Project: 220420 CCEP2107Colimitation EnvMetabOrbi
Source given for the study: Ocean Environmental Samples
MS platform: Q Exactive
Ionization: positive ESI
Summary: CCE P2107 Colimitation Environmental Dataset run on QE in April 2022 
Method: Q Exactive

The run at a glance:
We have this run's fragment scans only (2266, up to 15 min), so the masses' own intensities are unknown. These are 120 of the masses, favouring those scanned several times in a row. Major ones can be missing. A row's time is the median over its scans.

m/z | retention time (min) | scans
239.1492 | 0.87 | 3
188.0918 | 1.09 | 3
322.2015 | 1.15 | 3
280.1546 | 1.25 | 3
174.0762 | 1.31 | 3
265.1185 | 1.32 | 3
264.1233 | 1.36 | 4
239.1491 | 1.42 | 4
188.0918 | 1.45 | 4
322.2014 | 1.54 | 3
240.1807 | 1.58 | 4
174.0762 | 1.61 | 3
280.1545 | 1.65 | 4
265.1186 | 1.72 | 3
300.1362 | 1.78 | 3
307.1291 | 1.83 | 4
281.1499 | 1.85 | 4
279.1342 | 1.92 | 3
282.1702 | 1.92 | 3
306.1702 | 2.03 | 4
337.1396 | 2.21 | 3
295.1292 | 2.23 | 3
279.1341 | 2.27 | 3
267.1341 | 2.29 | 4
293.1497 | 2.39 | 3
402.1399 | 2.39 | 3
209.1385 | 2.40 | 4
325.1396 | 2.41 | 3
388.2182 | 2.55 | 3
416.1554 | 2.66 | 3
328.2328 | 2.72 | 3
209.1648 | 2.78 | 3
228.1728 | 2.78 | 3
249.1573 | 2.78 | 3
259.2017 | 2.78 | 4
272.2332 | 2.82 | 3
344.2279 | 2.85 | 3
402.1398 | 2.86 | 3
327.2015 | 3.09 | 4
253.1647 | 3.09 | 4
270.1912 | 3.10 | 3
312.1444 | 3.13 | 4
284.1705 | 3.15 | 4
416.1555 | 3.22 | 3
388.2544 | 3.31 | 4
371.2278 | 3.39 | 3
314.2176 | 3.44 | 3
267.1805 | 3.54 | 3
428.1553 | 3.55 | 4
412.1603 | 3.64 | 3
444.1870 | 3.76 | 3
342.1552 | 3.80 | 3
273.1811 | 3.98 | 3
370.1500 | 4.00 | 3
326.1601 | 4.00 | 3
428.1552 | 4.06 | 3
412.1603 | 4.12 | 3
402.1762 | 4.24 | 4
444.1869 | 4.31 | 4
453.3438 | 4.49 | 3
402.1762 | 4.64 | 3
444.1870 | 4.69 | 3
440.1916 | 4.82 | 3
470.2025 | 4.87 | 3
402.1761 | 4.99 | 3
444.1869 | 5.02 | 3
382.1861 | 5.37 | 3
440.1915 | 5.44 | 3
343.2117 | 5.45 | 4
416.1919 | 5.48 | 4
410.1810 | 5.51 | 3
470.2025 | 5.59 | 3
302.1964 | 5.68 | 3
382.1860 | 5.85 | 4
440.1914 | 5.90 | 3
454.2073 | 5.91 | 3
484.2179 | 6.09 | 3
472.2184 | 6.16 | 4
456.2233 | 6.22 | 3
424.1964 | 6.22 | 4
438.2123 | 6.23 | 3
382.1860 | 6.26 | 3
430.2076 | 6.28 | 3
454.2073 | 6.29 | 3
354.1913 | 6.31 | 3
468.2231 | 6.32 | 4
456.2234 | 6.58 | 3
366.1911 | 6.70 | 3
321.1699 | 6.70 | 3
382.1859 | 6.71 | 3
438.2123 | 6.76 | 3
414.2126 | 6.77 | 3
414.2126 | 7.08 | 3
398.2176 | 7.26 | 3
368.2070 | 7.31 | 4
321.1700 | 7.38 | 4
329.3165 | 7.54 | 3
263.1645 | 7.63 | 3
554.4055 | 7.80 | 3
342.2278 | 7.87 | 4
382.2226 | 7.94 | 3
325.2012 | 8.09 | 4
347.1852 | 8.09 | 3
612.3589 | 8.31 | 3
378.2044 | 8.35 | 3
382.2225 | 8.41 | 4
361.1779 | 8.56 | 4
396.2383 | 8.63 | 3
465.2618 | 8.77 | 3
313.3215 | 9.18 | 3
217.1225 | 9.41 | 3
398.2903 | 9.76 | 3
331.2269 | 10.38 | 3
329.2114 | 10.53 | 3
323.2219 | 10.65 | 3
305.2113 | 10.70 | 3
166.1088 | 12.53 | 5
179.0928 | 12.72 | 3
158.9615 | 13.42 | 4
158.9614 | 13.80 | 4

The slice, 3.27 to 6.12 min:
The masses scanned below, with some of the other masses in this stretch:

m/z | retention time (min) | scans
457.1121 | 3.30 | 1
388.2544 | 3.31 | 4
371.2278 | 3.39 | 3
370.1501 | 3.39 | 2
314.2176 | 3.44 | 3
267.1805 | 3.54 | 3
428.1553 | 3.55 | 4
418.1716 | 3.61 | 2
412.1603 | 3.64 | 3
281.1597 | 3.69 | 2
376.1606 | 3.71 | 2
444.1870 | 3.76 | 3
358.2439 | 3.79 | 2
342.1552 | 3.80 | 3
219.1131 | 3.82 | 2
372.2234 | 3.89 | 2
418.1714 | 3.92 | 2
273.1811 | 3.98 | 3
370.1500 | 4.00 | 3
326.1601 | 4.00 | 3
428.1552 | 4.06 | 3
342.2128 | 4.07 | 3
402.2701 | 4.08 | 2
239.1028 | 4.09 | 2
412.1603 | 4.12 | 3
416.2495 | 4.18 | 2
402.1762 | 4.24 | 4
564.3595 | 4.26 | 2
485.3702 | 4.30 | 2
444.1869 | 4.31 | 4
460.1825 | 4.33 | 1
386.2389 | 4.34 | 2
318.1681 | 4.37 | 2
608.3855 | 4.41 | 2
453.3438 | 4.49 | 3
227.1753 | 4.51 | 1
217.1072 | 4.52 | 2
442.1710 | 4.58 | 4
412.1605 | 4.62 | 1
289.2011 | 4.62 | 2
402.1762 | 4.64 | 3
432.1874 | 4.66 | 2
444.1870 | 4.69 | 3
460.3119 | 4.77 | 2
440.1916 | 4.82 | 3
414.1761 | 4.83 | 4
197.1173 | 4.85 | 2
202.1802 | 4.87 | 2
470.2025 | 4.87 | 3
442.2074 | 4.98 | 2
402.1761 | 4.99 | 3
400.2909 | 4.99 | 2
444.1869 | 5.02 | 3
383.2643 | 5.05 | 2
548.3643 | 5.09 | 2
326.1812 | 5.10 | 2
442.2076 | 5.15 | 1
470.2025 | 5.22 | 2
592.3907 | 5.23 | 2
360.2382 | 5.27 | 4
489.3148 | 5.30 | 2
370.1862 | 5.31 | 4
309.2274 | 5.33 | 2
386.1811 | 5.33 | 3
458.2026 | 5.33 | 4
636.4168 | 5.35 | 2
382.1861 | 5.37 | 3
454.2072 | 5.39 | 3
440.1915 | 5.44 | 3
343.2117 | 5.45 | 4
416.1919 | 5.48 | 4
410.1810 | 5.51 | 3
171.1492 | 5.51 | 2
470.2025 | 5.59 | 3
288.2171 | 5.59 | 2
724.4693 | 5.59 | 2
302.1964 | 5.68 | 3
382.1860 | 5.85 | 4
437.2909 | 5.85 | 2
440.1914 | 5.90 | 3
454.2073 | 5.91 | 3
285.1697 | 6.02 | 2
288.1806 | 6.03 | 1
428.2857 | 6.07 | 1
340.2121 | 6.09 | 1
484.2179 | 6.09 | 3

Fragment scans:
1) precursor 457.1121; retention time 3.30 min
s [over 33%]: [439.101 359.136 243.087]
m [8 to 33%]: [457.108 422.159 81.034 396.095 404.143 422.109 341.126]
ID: Likely flavin mononucleotide, Cc1cc2nc3c(O)nc(=O)nc-3n(CC(O)C(O)C(O)COP(=O)(O)O)c2cc1C (C17H21N4O9P, [M+H]+). Class: Pteridines and derivatives.
Fragment ions: 81.034 C5H5O+; 341.126 C15H22N2O5P+; 359.136 C17H19N4O5+ (H3PO4 lost); 396.095 C16H19N3O7P+ (CH3NO2 lost); 439.101 C17H20N4O8P+ (H2O lost); 457.108 C17H22N4O9P+ precursor
Structure candidates for C17H21N4O9P [M+H]+, most likely first: flavin mononucleotide, Cc1cc2nc3c(O)nc(=O)nc-3n(CC(O)C(O)C(O)COP(=O)(O)O)c2cc1C (0.84); Cc1cc2nc3c(=O)[nH]c(=O)nc-3n(CC(O)C(OP(=O)(O)O)C(O)CO)c2cc1C (0.03); something else (0.13)

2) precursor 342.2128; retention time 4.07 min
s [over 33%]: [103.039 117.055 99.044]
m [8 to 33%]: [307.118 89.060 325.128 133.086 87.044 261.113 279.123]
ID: Likely formula C14H28O8 ([M+NH4]+, ion C14H32NO8+).
Fragment ions: 87.044 C4H7O2+; 89.060 C4H9O2+; 99.044 C5H7O2+; 103.039 C4H7O3+; 117.055 C5H9O3+; 133.086 C6H13O3+

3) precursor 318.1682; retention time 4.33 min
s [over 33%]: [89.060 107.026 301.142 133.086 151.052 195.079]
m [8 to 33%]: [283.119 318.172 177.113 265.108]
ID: [M+NH4]+ of C12H25ClO6; best candidate, uncertain: OCCOCCOCCOCCOCCOCCCl.
Fragment ions: 89.060 C4H9O2+; 107.026 C4H8ClO+; 133.086 C6H13O3+; 151.052 C6H12ClO2+; 301.142 C12H26ClO6+ (NH3 lost); 318.172 C12H29ClNO6+ precursor
Structure candidates for C12H25ClO6 [M+NH4]+, most likely first: OCCOCCOCCOCCOCCOCCCl (0.56); something else (0.44)

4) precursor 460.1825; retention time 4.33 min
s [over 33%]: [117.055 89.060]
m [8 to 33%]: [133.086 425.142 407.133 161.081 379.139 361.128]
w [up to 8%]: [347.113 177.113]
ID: Likely formula C20H26O11 ([M+NH4]+, ion C20H30NO11+).
Fragment ions: 89.060 C4H9O2+; 117.055 C5H9O3+; 133.086 C6H13O3+; 161.081 C7H13O4+; 177.113 C8H17O4+; 347.113 C18H19O7+; 361.128 C19H21O7+; 379.139 C19H23O8+; 407.133 C20H23O9+ (2 H2O + NH3 lost)

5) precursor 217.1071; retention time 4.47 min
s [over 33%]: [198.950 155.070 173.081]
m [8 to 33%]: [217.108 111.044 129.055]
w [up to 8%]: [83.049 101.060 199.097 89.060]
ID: Best ion formula, uncertain: C10H17O5+.
Fragment ions: 83.049 C5H7O+; 89.060 C4H9O2+; 101.060 C5H9O2+; 111.044 C6H7O2+; 129.055 C6H9O3+ (C4H8O2 lost); 155.070 C8H11O3+ (C2H6O2 lost); 173.081 C8H13O4+ (C2H4O lost); 199.097 C10H15O4+ (H2O lost); 217.108 C10H17O5+ precursor

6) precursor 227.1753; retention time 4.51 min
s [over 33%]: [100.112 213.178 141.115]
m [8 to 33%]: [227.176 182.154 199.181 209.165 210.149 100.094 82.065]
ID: [M+H]+ of C12H22N2O2; best candidate, uncertain: 1,8-diazacyclotetradecane-2,7-dione, O=C1CCCCC(=O)NCCCCCCN1.
Fragment ions: 82.065 C5H8N+; 100.112 C6H14N+; 182.154 C11H20NO+ (CH3NO lost); 199.181 C11H23N2O+ (CO lost); 209.165 C12H21N2O+ (H2O lost); 210.149 C12H20NO2+ (NH3 lost); 227.176 C12H23N2O2+ precursor
Structure candidates for C12H22N2O2 [M+H]+, most likely first: 1,8-diazacyclotetradecane-2,7-dione, O=C1CCCCC(=O)NCCCCCCN1 (0.56); something else (0.44)

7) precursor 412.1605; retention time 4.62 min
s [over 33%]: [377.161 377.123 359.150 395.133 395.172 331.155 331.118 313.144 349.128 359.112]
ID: Likely formula C19H22O9 ([M+NH4]+, ion C19H26NO9+).
Fragment ions: 331.118 C18H19O6+; 349.128 C18H21O7+ (CH5NO2 lost); 377.123 C19H21O8+ (H2O + NH3 lost); 395.133 C19H23O9+ (NH3 lost)

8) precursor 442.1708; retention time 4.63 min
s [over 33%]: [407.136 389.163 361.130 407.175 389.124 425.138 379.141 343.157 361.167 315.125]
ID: Ion formula C20H28NO10+; adduct and structure open. This scan alone may not settle the call.

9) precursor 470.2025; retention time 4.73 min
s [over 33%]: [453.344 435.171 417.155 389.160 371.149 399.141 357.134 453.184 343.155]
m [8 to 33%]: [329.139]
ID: Ion formula C22H32NO10+; adduct and structure open.
Fragment ions: 329.139 C19H21O5+; 343.155 C20H23O5+; 357.134 C20H21O6+; 371.149 C21H23O6+; 389.160 C21H25O7+; 417.155 C22H25O8+ (2 H2O + NH3 lost)

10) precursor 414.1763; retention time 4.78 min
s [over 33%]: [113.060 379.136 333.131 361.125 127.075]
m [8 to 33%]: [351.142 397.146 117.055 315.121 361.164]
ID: Ion formula C19H28NO9+; adduct and structure open. This scan alone may not settle the call.

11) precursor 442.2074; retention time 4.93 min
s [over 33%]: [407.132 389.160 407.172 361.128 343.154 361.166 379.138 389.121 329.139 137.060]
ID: Likely formula C21H28O9 ([M+NH4]+, ion C21H32NO9+).
Fragment ions: 137.060 C8H9O2+; 329.139 C19H21O5+; 343.154 C20H23O5+; 361.128 C19H21O7+; 361.166 C20H25O6+; 379.138 C19H23O8+; 389.160 C21H25O7+ (2 H2O + NH3 lost); 407.172 C21H27O8+ (H2O + NH3 lost)

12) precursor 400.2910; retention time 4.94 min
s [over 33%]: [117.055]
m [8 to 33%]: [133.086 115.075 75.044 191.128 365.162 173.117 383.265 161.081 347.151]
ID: Likely formula C18H38O8 ([M+NH4]+, ion C18H42NO8+). This scan alone may not settle the call.
Fragment ions: 75.044 C3H7O2+; 115.075 C6H11O2+; 117.055 C5H9O3+; 133.086 C6H13O3+; 161.081 C7H13O4+; 173.117 C9H17O3+; 191.128 C9H19O4+; 383.265 C18H39O8+ (NH3 lost)

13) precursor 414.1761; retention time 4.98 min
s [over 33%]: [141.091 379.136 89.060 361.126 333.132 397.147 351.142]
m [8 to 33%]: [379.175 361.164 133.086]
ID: Ion formula C19H28NO9+; adduct and structure open. This scan alone may not settle the call.

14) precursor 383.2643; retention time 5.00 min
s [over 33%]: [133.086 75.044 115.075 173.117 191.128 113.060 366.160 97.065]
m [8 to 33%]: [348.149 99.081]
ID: Comes out with scan 12, and the two masses fit one molecule, C18H38O8, as [M+NH4]+ there and [M+H]+ here. Tentatively CC(O)COC(C)COCC(COCC(C)OC(C)CO)OCC(C)O or a related isomer (C18H38O8, [M+H]+).
Fragment ions: 75.044 C3H7O2+; 97.065 C6H9O+; 99.081 C6H11O+; 113.060 C6H9O2+; 115.075 C6H11O2+; 133.086 C6H13O3+; 173.117 C9H17O3+; 191.128 C9H19O4+

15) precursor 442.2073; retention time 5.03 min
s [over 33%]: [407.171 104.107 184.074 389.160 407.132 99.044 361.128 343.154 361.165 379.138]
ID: Mass differences fit H2O + NH3 to 407.171. Candidate ion formulas, none certain: C21H32NO9+, score 0.87. Under C21H32NO9+: assigned ions: 407.171 C21H27O8+, 389.160 C21H25O7+, 379.138 C19H23O8+, 361.165 C20H25O6+, 361.128 C19H21O7+, 343.154 C20H23O5+, 99.044 C5H7O2+. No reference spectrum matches.

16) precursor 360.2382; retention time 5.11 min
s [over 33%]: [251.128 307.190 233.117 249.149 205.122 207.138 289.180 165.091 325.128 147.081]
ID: Likely formula C18H30O6 ([M+NH4]+, ion C18H34NO6+).
Fragment ions: 147.081 C10H11O+; 165.091 C10H13O2+; 249.149 C15H21O3+; 289.180 C18H25O3+; 307.190 C18H27O4+ (2 H2O + NH3 lost)

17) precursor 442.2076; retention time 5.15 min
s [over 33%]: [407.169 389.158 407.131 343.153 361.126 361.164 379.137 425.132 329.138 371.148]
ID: Likely formula C21H28O9 ([M+NH4]+, ion C21H32NO9+).

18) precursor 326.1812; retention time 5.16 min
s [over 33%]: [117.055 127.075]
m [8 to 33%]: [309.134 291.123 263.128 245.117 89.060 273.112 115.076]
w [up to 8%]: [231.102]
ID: Best ion formula, uncertain: C13H28NO8+.
Fragment ions: 89.060 C4H9O2+; 115.076 C6H11O2+; 117.055 C5H9O3+; 127.075 C7H11O2+

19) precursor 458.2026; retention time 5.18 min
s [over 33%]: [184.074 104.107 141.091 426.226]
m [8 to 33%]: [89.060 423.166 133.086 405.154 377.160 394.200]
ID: Mass differences fit H2O + NH3 to 423.166. Candidate ion formulas, none certain: C21H32NO10+, score 0.79. Under C21H32NO10+: fragment formulas: 423.166 C21H27O9+, 405.154 C21H25O8+, 377.160 C20H25O7+, 141.091 C8H13O2+, 133.086 C6H13O3+, 89.060 C4H9O2+. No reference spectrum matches.

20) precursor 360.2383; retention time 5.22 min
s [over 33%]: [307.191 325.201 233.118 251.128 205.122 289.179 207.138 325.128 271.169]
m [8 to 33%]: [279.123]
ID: Likely formula C18H30O6 ([M+NH4]+, ion C18H34NO6+).
Fragment ions: 271.169 C18H23O2+; 289.179 C18H25O3+; 307.191 C18H27O4+ (2 H2O + NH3 lost); 325.201 C18H29O5+ (H2O + NH3 lost)

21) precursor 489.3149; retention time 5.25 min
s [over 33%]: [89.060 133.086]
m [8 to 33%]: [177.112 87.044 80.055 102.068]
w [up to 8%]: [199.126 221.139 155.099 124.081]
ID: Low-mass fragments fit 133.086 C6H13O3+, 89.060 C4H9O2+, 87.044 C4H7O2+. Formula: undetermined. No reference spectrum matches.

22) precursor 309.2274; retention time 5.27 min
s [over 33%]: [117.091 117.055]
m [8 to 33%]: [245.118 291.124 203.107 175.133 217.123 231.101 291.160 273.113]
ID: Likely formula C15H32O6 ([M+H]+, ion C15H33O6+).

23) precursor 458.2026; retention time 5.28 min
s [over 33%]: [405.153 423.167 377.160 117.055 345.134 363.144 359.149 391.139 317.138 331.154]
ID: Likely formula C21H28O10 ([M+NH4]+, ion C21H32NO10+).
Fragment ions: 117.055 C5H9O3+; 317.138 C18H21O5+; 331.154 C19H23O5+; 345.134 C19H21O6+; 359.149 C20H23O6+; 363.144 C19H23O7+; 377.160 C20H25O7+; 391.139 C20H23O8+

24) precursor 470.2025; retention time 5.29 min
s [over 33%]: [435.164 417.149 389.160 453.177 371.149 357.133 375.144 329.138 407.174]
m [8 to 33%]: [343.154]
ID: Likely formula C22H28O10 ([M+NH4]+, ion C22H32NO10+).
Fragment ions: 329.138 C19H21O5+; 343.154 C20H23O5+; 357.133 C20H21O6+; 371.149 C21H23O6+; 375.144 C20H23O7+; 389.160 C21H25O7+; 453.177 C22H29O10+ (NH3 lost)

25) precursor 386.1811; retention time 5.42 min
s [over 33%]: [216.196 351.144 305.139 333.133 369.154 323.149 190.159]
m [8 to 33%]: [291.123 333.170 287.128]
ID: Ion formula C18H28NO8+; adduct and structure open.
Fragment ions: 190.159 C13H20N+; 287.128 C17H19O4+; 291.123 C16H19O5+; 305.139 C17H21O5+; 323.149 C17H23O6+ (CH5NO2 lost); 333.133 C18H21O6+ (2 H2O + NH3 lost); 351.144 C18H23O7+ (H2O + NH3 lost); 369.154 C18H25O8+ (NH3 lost)

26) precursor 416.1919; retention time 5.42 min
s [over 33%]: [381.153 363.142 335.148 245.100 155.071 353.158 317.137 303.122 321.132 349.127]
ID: Likely formula C19H26O9 ([M+NH4]+, ion C19H30NO9+).

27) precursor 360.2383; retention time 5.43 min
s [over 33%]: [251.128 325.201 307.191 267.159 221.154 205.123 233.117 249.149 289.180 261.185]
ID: Likely formula C18H30O6 ([M+NH4]+, ion C18H34NO6+).
Fragment ions: 249.149 C15H21O3+; 261.185 C17H25O2+; 267.159 C15H23O4+; 289.180 C18H25O3+; 307.191 C18H27O4+ (2 H2O + NH3 lost); 325.201 C18H29O5+ (H2O + NH3 lost)

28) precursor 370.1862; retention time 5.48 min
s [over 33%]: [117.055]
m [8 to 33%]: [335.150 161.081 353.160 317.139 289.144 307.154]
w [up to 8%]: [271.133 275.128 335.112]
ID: Likely formula C18H24O7 ([M+NH4]+, ion C18H28NO7+). This scan alone may not settle the call.
Fragment ions: 117.055 C5H9O3+; 161.081 C7H13O4+; 271.133 C17H19O3+; 275.128 C16H19O4+; 289.144 C17H21O4+; 307.154 C17H23O5+ (CH5NO2 lost); 317.139 C18H21O5+ (2 H2O + NH3 lost); 335.150 C18H23O6+ (H2O + NH3 lost); 353.160 C18H25O7+ (NH3 lost)

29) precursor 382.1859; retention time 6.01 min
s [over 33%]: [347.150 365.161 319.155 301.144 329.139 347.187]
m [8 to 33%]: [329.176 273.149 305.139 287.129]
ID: Likely formula C19H24O7 ([M+NH4]+, ion C19H28NO7+).
Fragment ions: 273.149 C17H21O3+; 287.129 C17H19O4+; 301.144 C18H21O4+; 305.139 C17H21O5+ (C2H7NO2 lost); 319.155 C18H23O5+ (CH5NO2 lost); 329.139 C19H21O5+ (2 H2O + NH3 lost); 347.150 C19H23O6+ (H2O + NH3 lost); 365.161 C19H25O7+ (NH3 lost)

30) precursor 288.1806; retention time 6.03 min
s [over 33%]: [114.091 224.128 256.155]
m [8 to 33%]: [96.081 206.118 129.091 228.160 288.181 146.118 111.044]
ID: Ion formula C14H26NO5+; adduct and structure open. Class: Fatty Acyls.
Fragment ions: 96.081 C6H10N+; 111.044 C6H7O2+; 114.091 C6H12NO+; 129.091 C7H13O2+; 146.118 C7H16NO2+; 206.118 C12H16NO2+; 224.128 C12H18NO3+; 228.160 C12H22NO3+ (C2H4O2 lost); 256.155 C13H22NO4+ (CH4O lost); 288.181 C14H26NO5+ precursor

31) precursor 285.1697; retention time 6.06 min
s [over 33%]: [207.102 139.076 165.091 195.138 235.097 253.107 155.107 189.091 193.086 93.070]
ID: Likely formula C15H24O5 ([M+H]+, ion C15H25O5+).
Fragment ions: 93.070 C7H9+; 139.076 C8H11O2+; 155.107 C9H15O2+; 165.091 C10H13O2+; 189.091 C12H13O2+; 195.138 C12H19O2+ (C3H6O3 lost); 207.102 C12H15O3+
Structure candidates for C15H24O5 [M+H]+, most likely first: Dihydroartemisinin, CC1CCC2C(C)C(O)OC3OC4(C)CCC1C32OO4 (0.10); CC1CCC2C(C)CCC3C(C)C(=O)OC(O1)C23OO (0.03); something else (0.87)

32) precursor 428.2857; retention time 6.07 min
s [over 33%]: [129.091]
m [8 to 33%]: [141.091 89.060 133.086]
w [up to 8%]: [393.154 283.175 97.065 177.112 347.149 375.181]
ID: Likely formula C19H38O9 ([M+NH4]+, ion C19H42NO9+).
Fragment ions: 89.060 C4H9O2+; 97.065 C6H9O+; 129.091 C7H13O2+; 133.086 C6H13O3+; 141.091 C8H13O2+; 177.112 C8H17O4+; 283.175 C12H27O7+

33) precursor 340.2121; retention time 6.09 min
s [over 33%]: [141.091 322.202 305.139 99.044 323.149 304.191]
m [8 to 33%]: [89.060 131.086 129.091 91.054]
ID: Ion formula C18H30NO5+; adduct and structure open.
Fragment ions: 91.054 C7H7+; 99.044 C5H7O2+; 129.091 C7H13O2+; 131.086 C10H11+; 141.091 C8H13O2+; 304.191 C18H26NO3+ (2 H2O lost); 322.202 C18H28NO4+ (H2O lost)

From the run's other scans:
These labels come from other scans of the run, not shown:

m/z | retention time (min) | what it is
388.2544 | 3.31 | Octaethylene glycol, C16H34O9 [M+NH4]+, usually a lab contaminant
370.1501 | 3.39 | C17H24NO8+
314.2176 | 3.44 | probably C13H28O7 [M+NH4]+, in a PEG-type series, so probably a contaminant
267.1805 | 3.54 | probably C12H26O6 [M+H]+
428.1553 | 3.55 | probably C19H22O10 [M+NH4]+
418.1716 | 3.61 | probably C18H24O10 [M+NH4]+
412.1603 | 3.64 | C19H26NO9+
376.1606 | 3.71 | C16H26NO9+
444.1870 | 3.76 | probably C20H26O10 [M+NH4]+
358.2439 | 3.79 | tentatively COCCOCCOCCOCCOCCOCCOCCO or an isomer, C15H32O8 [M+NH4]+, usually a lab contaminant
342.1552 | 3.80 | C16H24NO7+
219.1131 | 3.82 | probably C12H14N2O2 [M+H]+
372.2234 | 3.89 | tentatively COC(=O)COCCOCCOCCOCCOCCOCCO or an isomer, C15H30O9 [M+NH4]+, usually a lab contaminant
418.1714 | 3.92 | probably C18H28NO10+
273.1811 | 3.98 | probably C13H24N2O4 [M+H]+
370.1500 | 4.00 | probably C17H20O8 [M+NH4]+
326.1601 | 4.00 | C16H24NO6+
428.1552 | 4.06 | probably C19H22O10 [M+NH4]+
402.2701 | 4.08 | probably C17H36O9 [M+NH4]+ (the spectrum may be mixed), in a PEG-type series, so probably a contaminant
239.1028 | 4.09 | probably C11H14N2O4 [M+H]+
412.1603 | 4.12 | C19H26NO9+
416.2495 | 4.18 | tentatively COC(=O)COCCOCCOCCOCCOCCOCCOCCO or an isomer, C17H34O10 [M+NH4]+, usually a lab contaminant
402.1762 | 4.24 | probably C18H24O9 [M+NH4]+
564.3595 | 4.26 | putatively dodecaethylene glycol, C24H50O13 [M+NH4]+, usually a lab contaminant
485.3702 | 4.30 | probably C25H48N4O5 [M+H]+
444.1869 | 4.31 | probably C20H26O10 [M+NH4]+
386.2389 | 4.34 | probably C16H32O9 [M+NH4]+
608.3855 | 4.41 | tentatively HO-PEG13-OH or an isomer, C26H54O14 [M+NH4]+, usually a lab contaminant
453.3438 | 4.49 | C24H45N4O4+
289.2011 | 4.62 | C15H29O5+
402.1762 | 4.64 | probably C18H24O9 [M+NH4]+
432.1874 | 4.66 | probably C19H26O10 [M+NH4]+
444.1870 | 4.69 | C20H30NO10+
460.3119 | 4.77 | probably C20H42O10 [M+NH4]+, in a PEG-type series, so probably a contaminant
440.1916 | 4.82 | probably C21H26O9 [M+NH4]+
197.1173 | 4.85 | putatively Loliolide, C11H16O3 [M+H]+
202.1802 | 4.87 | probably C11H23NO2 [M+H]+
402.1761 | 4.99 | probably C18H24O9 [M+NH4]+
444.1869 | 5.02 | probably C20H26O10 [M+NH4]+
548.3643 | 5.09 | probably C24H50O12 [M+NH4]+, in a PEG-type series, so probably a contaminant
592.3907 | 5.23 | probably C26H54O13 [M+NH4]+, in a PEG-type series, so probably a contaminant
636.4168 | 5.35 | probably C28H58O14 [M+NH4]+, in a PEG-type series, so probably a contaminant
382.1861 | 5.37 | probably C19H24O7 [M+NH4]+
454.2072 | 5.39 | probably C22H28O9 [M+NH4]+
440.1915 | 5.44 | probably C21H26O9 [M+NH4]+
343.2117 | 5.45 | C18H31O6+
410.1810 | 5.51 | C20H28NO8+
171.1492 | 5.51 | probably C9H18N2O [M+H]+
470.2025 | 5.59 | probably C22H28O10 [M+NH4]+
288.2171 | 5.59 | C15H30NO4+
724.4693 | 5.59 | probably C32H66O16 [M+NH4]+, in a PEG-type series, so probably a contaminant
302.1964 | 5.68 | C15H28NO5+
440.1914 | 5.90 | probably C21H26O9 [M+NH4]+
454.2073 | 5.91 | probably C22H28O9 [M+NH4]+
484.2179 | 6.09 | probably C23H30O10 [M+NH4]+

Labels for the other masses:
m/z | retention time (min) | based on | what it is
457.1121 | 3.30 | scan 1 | likely flavin mononucleotide, C17H21N4O9P [M+H]+
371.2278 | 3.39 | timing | probably [M+H]+ of the molecule that gives 388.2544 (Octaethylene glycol), usually a lab contaminant
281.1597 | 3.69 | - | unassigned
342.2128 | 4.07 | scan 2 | probably C14H28O8 [M+NH4]+
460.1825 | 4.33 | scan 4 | probably C20H26O11 [M+NH4]+
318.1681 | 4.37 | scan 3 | tentatively OCCOCCOCCOCCOCCOCCCl, C12H25ClO6 [M+NH4]+, usually a lab contaminant
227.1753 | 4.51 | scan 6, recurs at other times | tentatively 1,8-diazacyclotetradecane-2,7-dione, C12H22N2O2 [M+H]+, usually a lab contaminant (perhaps background, or a peak's tail)
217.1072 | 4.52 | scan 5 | tentatively C10H17O5+
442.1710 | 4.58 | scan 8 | probably C20H28NO10+
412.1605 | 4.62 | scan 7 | probably C19H22O9 [M+NH4]+
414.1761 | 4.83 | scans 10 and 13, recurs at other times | probably C19H28NO9+ (perhaps background, or a peak's tail)
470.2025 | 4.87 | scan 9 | C22H32NO10+
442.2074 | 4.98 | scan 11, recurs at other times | probably C21H28O9 [M+NH4]+ (perhaps background, or a peak's tail)
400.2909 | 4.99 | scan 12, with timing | probably [M+NH4]+ of the molecule that gives 383.2643 (tentatively CC(O)COC(C)COCC(COCC(C)OC(C)CO)OCC(C)O or an isomer), usually a lab contaminant
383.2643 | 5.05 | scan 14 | tentatively CC(O)COC(C)COCC(COCC(C)OC(C)CO)OCC(C)O or an isomer, C18H38O8 [M+H]+, usually a lab contaminant
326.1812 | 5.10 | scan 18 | tentatively C13H28NO8+
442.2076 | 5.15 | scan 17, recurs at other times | probably C21H28O9 [M+NH4]+ (perhaps background, or a peak's tail)
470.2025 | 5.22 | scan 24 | probably C22H28O10 [M+NH4]+
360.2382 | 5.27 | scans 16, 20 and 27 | probably C18H30O6 [M+NH4]+
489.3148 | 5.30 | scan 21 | unassigned
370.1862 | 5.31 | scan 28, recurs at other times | probably C18H24O7 [M+NH4]+ (perhaps background, or a peak's tail)
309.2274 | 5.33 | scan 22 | probably C15H32O6 [M+H]+
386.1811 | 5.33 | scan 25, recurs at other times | C18H28NO8+ (perhaps background, or a peak's tail)
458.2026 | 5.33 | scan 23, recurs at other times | probably C21H28O10 [M+NH4]+ (perhaps background, or a peak's tail)
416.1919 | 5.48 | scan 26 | probably C19H26O9 [M+NH4]+
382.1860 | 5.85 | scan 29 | probably C19H24O7 [M+NH4]+
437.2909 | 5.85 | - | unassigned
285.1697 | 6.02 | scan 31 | probably C15H24O5 [M+H]+
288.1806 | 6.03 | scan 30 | C14H26NO5+
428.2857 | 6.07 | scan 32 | probably C19H38O9 [M+NH4]+
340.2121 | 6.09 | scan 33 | C18H30NO5+

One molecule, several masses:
- At 3.31 min, 2 masses probably come from one molecule, Octaethylene glycol (C16H34O9), usually a lab contaminant: 388.2544 [M+NH4]+ and 371.2278 [M+H]+.
- At 5.05 min, 2 masses probably come from one molecule, tentatively CC(O)COC(C)COCC(COCC(C)OC(C)CO)OCC(C)O or an isomer (C18H38O8), usually a lab contaminant: 383.2643 [M+H]+ and 400.2909 [M+NH4]+.